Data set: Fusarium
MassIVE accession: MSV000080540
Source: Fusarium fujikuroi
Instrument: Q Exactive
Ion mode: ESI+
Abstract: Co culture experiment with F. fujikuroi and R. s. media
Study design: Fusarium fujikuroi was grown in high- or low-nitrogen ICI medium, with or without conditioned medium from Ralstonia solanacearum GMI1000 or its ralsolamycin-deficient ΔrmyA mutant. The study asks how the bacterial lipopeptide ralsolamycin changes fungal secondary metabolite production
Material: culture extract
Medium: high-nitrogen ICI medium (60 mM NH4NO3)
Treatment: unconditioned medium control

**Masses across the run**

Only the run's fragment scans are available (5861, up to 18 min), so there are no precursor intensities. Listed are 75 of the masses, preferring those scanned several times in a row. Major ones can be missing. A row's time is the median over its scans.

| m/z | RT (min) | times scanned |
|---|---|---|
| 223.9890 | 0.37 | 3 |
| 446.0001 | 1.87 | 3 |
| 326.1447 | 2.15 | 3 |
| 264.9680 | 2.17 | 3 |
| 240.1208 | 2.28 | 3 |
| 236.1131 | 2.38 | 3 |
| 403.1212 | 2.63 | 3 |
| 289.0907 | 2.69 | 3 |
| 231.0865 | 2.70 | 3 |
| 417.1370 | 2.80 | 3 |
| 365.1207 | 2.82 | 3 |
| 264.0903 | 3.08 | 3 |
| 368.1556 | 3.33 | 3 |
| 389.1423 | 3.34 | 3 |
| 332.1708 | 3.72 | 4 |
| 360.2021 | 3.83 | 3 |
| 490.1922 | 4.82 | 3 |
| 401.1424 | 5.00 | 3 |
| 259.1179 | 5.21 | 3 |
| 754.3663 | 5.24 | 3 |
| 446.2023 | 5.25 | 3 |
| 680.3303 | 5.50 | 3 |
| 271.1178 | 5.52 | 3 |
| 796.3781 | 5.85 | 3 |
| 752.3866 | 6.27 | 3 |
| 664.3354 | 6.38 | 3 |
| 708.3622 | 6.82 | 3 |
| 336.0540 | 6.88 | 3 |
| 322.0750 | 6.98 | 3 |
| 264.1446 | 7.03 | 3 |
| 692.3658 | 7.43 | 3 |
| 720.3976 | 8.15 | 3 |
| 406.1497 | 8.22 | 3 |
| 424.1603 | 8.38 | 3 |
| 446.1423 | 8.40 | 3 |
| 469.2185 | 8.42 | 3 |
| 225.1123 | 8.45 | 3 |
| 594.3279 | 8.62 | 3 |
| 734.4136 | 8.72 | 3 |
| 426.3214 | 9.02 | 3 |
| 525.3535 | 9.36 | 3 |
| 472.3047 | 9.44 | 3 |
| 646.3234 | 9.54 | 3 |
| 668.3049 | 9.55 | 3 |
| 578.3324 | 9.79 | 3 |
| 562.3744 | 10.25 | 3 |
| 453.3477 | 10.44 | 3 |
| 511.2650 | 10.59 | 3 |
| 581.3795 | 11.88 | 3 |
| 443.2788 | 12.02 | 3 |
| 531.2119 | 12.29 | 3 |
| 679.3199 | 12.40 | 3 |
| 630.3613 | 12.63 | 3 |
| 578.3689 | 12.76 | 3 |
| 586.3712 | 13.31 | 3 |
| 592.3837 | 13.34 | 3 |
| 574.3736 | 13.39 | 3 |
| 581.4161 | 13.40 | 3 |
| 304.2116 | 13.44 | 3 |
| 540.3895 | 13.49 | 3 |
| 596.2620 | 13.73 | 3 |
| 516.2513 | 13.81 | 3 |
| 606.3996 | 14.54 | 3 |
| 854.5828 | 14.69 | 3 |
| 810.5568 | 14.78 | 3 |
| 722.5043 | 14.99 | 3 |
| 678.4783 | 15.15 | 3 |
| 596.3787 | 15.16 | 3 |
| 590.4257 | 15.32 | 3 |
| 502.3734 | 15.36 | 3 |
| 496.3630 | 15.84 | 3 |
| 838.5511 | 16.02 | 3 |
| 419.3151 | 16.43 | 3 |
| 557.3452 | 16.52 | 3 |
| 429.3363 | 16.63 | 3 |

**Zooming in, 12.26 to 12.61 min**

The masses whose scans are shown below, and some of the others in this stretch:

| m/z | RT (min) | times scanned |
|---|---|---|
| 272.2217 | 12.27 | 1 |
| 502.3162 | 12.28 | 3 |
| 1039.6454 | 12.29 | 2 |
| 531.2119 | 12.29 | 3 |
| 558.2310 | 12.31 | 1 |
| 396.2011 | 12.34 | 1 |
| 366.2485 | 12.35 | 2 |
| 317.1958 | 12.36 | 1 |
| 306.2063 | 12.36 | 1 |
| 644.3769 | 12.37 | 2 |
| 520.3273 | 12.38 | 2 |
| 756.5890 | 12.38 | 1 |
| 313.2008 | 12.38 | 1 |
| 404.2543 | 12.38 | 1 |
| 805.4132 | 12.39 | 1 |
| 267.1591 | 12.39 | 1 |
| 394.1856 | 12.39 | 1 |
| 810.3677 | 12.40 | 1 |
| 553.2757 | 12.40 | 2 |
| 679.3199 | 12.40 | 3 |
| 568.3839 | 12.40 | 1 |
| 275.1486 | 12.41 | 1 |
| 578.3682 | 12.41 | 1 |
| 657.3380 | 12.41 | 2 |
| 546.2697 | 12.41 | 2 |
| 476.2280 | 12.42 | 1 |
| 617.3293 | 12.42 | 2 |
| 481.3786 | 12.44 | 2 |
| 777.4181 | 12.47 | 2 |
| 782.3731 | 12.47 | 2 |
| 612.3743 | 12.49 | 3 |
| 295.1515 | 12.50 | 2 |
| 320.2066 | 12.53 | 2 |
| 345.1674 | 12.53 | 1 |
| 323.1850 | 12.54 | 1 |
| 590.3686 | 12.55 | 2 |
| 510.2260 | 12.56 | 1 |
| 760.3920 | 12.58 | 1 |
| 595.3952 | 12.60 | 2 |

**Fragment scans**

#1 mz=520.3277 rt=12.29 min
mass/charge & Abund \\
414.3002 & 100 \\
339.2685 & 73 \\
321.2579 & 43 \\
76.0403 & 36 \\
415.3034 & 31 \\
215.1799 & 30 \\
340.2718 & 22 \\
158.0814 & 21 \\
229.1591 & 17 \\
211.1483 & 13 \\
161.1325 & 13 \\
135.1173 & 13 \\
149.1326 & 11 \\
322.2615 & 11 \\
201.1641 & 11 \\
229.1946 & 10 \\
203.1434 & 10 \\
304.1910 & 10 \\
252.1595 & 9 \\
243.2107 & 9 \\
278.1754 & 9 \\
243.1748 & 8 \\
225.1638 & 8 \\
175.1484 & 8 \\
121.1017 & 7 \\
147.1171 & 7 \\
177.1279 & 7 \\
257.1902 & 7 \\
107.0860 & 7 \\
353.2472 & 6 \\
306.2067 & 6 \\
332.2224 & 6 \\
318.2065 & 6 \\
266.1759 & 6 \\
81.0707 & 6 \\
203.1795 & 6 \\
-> C29H46NO7+; most likely C29H45NO7 as [M+H]+. No structure assigned.
Structure candidates for C29H45NO7 [M+H]+, most likely first:
  10% CC(=O)C(=O)OC1CCC2(C)C(CCC3C2CC(O)C2(C)C(C(C)CCC(=O)NCC(=O)O)CCC32)C1 (in silico)
  90% not listed
Peak assignments:
  414.3002 = C26H40NO3+
  353.2472 = C24H33O2+
  339.2685 = C24H35O+
  332.2224 = C20H30NO3+
  321.2579 = C24H33+
  318.2065 = C19H28NO3+
  306.2067 = C18H28NO3+
  304.1910 = C18H26NO3+
  278.1754 = C16H24NO3+
  266.1759 = C15H24NO3+
  257.1902 = C18H25O+
  252.1595 = C14H22NO3+
  243.2107 = C18H27+
  243.1748 = C17H23O+
  229.1946 = C17H25+
  229.1591 = C16H21O+
  225.1638 = C17H21+
  215.1799 = C16H23+
  211.1483 = C16H19+
  203.1795 = C15H23+
  203.1434 = C14H19O+
  201.1641 = C15H21+
  177.1279 = C12H17O+
  175.1484 = C13H19+
  161.1325 = C12H17+
  158.0814 = C7H12NO3+
  149.1326 = C11H17+
  147.1171 = C11H15+
  135.1173 = C10H15+
  121.1017 = C9H13+
  107.0860 = C8H11+
  81.0707 = C6H9+
  76.0403 = C2H6NO2+

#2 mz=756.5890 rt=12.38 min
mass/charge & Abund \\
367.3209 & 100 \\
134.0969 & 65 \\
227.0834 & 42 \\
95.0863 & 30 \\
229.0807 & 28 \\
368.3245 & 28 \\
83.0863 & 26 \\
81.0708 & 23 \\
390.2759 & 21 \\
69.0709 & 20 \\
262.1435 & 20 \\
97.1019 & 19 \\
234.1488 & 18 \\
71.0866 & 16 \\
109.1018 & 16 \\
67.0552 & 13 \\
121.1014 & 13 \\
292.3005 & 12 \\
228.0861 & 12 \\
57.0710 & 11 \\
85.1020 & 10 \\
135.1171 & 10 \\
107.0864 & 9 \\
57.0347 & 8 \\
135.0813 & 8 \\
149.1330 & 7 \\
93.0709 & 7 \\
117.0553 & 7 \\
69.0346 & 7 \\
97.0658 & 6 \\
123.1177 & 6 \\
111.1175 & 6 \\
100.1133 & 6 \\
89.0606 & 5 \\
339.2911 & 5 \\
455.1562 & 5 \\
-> C43H83NO7P+; most likely C43H82NO7P as [M+H]+. No structure assigned. Likely class: Glycerophospholipids.
Peak assignments:
  390.2759 = C20H41NO4P+
  367.3209 = C23H43O3+
  339.2911 = C21H39O3+
  292.3005 = C20H38N+
  262.1435 = C15H20NO3+
  234.1488 = C14H20NO2+
  227.0834 = C11H16O3P+
  149.1330 = C11H17+
  135.1171 = C10H15+
  135.0813 = C9H11O+
  134.0969 = C9H12N+
  123.1177 = C9H15+
  121.1014 = C9H13+
  117.0553 = C5H9O3+
  111.1175 = C8H15+
  109.1018 = C8H13+
  107.0864 = C8H11+
  100.1133 = C6H14N+
  97.1019 = C7H13+
  97.0658 = C6H9O+
  95.0863 = C7H11+
  93.0709 = C7H9+
  85.1020 = C6H13+
  83.0863 = C6H11+
  81.0708 = C6H9+
  71.0866 = C5H11+
  69.0709 = C5H9+
  69.0346 = C4H5O+
  67.0552 = C5H7+

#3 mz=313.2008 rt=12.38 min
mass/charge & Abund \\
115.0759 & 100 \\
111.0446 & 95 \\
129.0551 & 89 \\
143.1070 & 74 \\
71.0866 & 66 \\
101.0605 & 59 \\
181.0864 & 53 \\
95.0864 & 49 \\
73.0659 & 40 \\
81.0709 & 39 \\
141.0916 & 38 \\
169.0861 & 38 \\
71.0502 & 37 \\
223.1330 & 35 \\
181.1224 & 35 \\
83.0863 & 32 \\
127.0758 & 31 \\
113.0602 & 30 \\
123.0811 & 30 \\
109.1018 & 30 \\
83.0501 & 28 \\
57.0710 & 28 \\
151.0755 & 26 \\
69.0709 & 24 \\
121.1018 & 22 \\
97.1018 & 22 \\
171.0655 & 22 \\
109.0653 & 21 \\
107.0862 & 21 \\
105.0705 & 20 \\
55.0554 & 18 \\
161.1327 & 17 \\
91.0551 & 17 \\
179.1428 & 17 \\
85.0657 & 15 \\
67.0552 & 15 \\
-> The ion is C17H29O5+.
Peak assignments:
  223.1330 = C13H19O3+ loss of C4H10O2
  181.1224 = C11H17O2+
  181.0864 = C10H13O3+
  179.1428 = C12H19O+
  171.0655 = C8H11O4+
  169.0861 = C9H13O3+
  161.1327 = C12H17+
  151.0755 = C9H11O2+
  143.1070 = C8H15O2+
  141.0916 = C8H13O2+
  129.0551 = C6H9O3+
  127.0758 = C7H11O2+
  123.0811 = C8H11O+
  121.1018 = C9H13+
  115.0759 = C6H11O2+
  113.0602 = C6H9O2+
  111.0446 = C6H7O2+
  109.1018 = C8H13+
  109.0653 = C7H9O+
  107.0862 = C8H11+
  105.0705 = C8H9+
  101.0605 = C5H9O2+
  97.1018 = C7H13+
  95.0864 = C7H11+
  91.0551 = C7H7+
  85.0657 = C5H9O+
  83.0863 = C6H11+
  83.0501 = C5H7O+
  81.0709 = C6H9+
  73.0659 = C4H9O+
  71.0866 = C5H11+
  71.0502 = C4H7O+
  69.0709 = C5H9+
  67.0552 = C5H7+
  55.0554 = C4H7+

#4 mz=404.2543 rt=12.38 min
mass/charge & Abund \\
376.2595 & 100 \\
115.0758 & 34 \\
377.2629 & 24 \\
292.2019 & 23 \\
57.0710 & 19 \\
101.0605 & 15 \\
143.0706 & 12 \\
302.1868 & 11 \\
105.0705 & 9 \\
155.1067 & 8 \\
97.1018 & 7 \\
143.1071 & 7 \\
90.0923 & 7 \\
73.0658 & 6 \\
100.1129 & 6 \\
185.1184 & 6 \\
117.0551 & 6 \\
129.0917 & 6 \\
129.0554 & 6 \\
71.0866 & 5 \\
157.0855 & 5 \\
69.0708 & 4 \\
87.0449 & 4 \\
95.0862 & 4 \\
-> Ion formula probably C22H34N3O4+. A better scan would help confirm this.
Peak assignments:
  376.2595 = C21H34N3O3+ loss of CO
  302.1868 = C17H24N3O2+
  292.2019 = C16H26N3O2+
  185.1184 = C10H17O3+
  157.0855 = C8H13O3+
  155.1067 = C9H15O2+
  143.1071 = C8H15O2+
  129.0917 = C7H13O2+
  129.0554 = C6H9O3+
  117.0551 = C5H9O3+
  115.0758 = C6H11O2+
  105.0705 = C8H9+
  101.0605 = C5H9O2+
  100.1129 = C6H14N+
  97.1018 = C7H13+
  95.0862 = C7H11+
  90.0923 = C4H12NO+
  87.0449 = C4H7O2+
  73.0658 = C4H9O+
  71.0866 = C5H11+
  69.0708 = C5H9+

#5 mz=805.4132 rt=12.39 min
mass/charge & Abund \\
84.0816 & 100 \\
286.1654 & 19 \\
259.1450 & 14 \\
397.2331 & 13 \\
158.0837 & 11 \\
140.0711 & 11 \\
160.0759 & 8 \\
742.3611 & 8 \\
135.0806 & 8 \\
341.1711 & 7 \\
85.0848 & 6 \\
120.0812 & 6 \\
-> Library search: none. No confident formula. By mass alone: 140.0711 C7H10NO2+, 120.0812 C8H10N+, 84.0816 C5H10N+.

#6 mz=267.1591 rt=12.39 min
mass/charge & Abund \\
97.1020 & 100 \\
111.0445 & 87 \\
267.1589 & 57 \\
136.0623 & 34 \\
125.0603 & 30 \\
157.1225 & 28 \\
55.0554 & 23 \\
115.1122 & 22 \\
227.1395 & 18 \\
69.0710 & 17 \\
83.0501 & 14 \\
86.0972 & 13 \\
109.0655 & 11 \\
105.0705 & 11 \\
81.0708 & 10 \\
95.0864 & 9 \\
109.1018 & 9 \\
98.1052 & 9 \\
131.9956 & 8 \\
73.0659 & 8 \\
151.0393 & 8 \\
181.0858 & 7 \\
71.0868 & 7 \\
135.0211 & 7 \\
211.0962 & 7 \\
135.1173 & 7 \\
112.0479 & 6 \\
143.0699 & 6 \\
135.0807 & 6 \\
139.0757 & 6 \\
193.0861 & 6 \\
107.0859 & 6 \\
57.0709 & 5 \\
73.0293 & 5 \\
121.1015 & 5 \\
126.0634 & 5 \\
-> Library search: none. No confident formula. By mass alone: 135.1173 C10H15+, 135.0807 C9H11O+, 125.0603 C7H9O2+, 115.1122 C7H15O+, 111.0445 C6H7O2+, 109.1018 C8H13+, 109.0655 C7H9O+, 107.0859 C8H11+, 105.0705 C8H9+, 97.1020 C7H13+, 95.0864 C7H11+, 86.0972 C5H12N+, 83.0501 C5H7O+, 81.0708 C6H9+.

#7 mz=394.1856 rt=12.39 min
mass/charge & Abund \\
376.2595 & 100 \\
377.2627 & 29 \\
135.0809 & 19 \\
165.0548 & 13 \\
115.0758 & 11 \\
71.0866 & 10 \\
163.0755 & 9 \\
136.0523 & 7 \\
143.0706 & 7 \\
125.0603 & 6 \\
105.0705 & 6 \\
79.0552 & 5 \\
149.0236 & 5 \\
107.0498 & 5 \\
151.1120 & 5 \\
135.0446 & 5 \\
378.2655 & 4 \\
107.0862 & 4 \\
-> Ion formula probably C20H28NO7+. Much of the strong signal is not assigned to this ion.

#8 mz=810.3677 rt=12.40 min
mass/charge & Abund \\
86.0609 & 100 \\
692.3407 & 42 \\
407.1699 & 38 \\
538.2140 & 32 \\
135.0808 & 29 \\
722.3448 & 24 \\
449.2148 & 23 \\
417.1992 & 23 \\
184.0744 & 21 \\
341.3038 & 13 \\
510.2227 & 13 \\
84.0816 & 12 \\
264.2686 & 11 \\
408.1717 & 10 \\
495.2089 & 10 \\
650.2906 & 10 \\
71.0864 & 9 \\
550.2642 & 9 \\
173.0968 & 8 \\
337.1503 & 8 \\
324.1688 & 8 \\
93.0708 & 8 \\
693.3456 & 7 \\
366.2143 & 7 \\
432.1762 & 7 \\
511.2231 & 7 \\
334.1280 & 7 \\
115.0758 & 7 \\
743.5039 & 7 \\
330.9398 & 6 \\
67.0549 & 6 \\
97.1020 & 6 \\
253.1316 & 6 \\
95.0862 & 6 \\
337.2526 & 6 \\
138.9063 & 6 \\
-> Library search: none. No confident formula. By mass alone: 135.0808 C9H11O+, 115.0758 C6H11O2+, 97.1020 C7H13+, 95.0862 C7H11+, 93.0708 C7H9+, 86.0609 C4H8NO+, 84.0816 C5H10N+, 71.0864 C5H11+, 67.0549 C5H7+.

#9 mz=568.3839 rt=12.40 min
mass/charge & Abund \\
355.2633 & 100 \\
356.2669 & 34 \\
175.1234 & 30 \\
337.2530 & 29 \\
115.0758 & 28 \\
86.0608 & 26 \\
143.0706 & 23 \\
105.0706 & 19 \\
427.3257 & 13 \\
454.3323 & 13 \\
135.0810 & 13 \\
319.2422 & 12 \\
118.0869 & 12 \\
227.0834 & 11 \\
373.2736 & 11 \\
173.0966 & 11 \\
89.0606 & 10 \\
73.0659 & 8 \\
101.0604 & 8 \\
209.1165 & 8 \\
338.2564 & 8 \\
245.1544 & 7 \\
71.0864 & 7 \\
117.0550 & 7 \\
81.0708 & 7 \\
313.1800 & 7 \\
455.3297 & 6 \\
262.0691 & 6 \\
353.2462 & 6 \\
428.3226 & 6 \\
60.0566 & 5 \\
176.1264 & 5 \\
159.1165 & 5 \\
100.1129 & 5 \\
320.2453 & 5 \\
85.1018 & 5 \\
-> Ion formula probably C31H54NO8+.

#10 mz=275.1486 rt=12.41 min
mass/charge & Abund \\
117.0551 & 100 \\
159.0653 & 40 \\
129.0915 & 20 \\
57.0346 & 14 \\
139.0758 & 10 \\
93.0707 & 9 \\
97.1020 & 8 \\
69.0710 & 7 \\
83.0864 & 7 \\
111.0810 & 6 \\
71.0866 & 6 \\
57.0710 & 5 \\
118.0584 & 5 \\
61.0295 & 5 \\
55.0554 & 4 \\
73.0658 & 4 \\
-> C13H23O6+; most likely C13H22O6 as [M+H]+. No structure assigned.
Peak assignments:
  159.0653 = C7H11O4+
  139.0758 = C8H11O2+
  129.0915 = C7H13O2+
  117.0551 = C5H9O3+
  111.0810 = C7H11O+
  97.1020 = C7H13+
  93.0707 = C7H9+
  83.0864 = C6H11+
  73.0658 = C4H9O+
  71.0866 = C5H11+
  69.0710 = C5H9+
  61.0295 = C2H5O2+
  57.0710 = C4H9+
  57.0346 = C3H5O+

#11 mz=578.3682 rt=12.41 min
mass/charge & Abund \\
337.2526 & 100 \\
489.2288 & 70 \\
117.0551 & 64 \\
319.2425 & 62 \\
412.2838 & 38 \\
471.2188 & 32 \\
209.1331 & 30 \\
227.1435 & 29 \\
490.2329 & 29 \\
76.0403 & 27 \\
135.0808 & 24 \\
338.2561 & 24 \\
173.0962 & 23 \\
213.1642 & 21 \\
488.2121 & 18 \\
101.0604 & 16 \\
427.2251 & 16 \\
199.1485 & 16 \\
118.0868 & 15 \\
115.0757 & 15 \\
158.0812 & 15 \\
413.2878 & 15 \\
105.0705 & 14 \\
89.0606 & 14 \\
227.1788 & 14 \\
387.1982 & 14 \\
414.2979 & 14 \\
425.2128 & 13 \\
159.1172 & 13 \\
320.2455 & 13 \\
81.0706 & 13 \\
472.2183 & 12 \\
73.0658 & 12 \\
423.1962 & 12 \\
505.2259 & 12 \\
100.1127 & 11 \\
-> Ion formula probably C32H52NO8+.
Peak assignments:
  337.2526 = C24H33O+
  227.1435 = C16H19O+
  213.1642 = C16H21+
  209.1331 = C16H17+
  199.1485 = C15H19+
  173.0962 = C12H13O+
  159.1172 = C12H15+
  158.0812 = C7H12NO3+
  135.0808 = C9H11O+
  118.0868 = C5H12NO2+
  117.0551 = C5H9O3+
  115.0757 = C6H11O2+
  105.0705 = C8H9+
  101.0604 = C5H9O2+
  100.1127 = C6H14N+
  81.0706 = C6H9+
  76.0403 = C2H6NO2+
  73.0658 = C4H9O+

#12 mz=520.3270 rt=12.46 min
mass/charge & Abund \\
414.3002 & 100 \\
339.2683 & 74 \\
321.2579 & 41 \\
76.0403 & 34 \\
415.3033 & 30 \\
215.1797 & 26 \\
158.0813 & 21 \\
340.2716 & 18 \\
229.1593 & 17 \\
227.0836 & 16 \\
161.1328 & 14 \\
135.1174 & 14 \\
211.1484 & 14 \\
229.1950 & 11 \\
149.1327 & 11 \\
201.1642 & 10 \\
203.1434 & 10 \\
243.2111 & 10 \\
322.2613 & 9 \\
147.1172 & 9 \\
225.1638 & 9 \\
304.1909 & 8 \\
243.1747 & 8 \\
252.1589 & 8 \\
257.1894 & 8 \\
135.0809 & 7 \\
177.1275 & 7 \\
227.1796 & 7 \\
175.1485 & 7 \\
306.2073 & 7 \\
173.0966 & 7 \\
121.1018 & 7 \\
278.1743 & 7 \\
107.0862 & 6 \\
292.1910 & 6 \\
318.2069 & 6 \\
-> C29H46NO7+; most likely C29H45NO7 as [M+H]+. No structure assigned.
Structure candidates for C29H45NO7 [M+H]+, most likely first:
  10% CC(=O)C(=O)OC1CCC2(C)C(CCC3C2CC(O)C2(C)C(C(C)CCC(=O)NCC(=O)O)CCC32)C1 (in silico)
  90% not listed
Peak assignments:
  414.3002 = C26H40NO3+
  339.2683 = C24H35O+
  321.2579 = C24H33+
  318.2069 = C19H28NO3+
  306.2073 = C18H28NO3+
  304.1909 = C18H26NO3+
  292.1910 = C17H26NO3+
  257.1894 = C18H25O+
  252.1589 = C14H22NO3+
  243.2111 = C18H27+
  243.1747 = C17H23O+
  229.1950 = C17H25+
  229.1593 = C16H21O+
  227.1796 = C17H23+
  225.1638 = C17H21+
  215.1797 = C16H23+
  211.1484 = C16H19+
  203.1434 = C14H19O+
  201.1642 = C15H21+
  177.1275 = C12H17O+
  175.1485 = C13H19+
  173.0966 = C12H13O+
  161.1328 = C12H17+
  158.0813 = C7H12NO3+
  149.1327 = C11H17+
  147.1172 = C11H15+
  135.1174 = C10H15+
  135.0809 = C9H11O+
  121.1018 = C9H13+
  107.0862 = C8H11+
  76.0403 = C2H6NO2+

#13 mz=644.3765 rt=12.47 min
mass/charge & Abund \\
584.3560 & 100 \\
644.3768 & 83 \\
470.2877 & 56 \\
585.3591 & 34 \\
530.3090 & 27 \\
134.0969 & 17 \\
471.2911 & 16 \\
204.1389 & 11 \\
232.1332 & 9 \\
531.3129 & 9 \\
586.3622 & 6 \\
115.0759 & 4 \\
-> Ion formula probably C34H55NNaO9+.
Peak assignments:
  644.3768 = precursor
  584.3560 = C32H51NNaO7+ loss of C2H4O2
  530.3090 = C28H45NNaO7+
  470.2877 = C26H41NNaO5+
  232.1332 = C14H18NO2+
  204.1389 = C13H18NO+
  134.0969 = C9H12N+
  115.0759 = C6H11O2+

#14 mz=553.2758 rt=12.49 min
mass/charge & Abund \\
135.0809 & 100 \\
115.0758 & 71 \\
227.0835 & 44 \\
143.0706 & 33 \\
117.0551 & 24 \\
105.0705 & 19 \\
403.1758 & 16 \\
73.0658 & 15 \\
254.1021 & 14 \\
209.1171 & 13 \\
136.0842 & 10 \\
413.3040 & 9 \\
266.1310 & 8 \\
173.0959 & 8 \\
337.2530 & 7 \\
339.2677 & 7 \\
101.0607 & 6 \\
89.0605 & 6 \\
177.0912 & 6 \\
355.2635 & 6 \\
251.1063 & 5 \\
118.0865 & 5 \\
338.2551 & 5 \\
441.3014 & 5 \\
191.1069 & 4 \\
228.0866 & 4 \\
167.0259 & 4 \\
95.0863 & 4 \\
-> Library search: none. No confident formula. By mass alone: 135.0809 C9H11O+, 118.0865 C5H12NO2+, 117.0551 C5H9O3+, 115.0758 C6H11O2+, 105.0705 C8H9+, 101.0607 C5H9O2+, 89.0605 C4H9O2+.

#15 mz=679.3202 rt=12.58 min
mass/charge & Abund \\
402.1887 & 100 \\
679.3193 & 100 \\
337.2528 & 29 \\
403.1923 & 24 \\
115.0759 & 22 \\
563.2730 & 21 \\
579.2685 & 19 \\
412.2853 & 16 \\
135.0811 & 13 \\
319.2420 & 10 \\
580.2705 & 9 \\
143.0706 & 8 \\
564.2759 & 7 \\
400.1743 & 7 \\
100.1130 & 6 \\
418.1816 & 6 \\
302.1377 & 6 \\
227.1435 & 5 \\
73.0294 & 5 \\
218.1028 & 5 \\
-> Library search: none. Ranked ion formulas (unconfirmed): C35H48N2NaO10+ 0.08. By mass alone: 135.0811 C9H11O+, 115.0759 C6H11O2+, 100.1130 C6H14N+.

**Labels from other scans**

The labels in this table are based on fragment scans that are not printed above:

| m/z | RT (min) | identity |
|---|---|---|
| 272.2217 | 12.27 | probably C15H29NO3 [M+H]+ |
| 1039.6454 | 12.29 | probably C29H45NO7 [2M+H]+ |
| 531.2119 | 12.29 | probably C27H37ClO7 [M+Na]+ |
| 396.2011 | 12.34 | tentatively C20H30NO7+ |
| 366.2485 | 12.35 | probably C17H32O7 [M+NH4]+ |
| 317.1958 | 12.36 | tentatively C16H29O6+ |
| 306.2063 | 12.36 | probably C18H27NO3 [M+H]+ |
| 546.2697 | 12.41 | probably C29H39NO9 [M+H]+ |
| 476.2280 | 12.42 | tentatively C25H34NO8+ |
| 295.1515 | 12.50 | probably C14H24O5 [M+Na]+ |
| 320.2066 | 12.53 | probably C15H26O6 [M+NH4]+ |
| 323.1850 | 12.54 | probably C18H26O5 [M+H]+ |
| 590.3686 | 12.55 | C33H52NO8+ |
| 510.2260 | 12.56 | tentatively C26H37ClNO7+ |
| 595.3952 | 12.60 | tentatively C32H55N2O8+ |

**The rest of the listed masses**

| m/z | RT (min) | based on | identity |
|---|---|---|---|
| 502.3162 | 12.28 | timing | probably [M+H-H2O]+ of the molecule that gives 1039.6454 (C29H45NO7) |
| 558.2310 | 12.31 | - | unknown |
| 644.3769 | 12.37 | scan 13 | tentatively C34H55NNaO9+ |
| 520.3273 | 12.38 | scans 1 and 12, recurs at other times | probably C29H45NO7 [M+H]+ (perhaps background, or a peak's tail) |
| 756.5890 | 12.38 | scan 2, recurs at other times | probably C43H82NO7P [M+H]+ (perhaps background, or a peak's tail) |
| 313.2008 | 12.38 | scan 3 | C17H29O5+ |
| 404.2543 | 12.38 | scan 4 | tentatively C22H34N3O4+ |
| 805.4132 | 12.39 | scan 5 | unknown |
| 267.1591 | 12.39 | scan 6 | unknown |
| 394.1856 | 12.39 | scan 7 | tentatively C20H28NO7+ (the spectrum may be mixed) |
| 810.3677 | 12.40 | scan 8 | unknown |
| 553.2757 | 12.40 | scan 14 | unknown |
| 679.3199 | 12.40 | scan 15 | unknown |
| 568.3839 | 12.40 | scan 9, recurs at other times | tentatively C31H54NO8+ (perhaps background, or a peak's tail) |
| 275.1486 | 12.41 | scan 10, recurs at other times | probably C13H22O6 [M+H]+ (perhaps background, or a peak's tail) |
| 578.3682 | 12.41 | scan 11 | tentatively C32H52NO8+ |
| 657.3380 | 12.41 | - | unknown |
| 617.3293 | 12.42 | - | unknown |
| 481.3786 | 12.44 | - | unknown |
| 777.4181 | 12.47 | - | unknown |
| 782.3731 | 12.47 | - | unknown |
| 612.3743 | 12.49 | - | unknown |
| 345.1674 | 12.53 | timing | probably [M+Na]+ of the molecule that gives 323.1850 (C18H26O5) |
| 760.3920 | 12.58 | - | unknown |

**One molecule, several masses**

- At 12.29 min, 2 masses probably come from one molecule, C29H45NO7: 1039.6454 [2M+H]+ and 502.3162 [M+H-H2O]+.
- At 12.54 min, 2 masses probably come from one molecule, C18H26O5: 323.1850 [M+H]+ and 345.1674 [M+Na]+.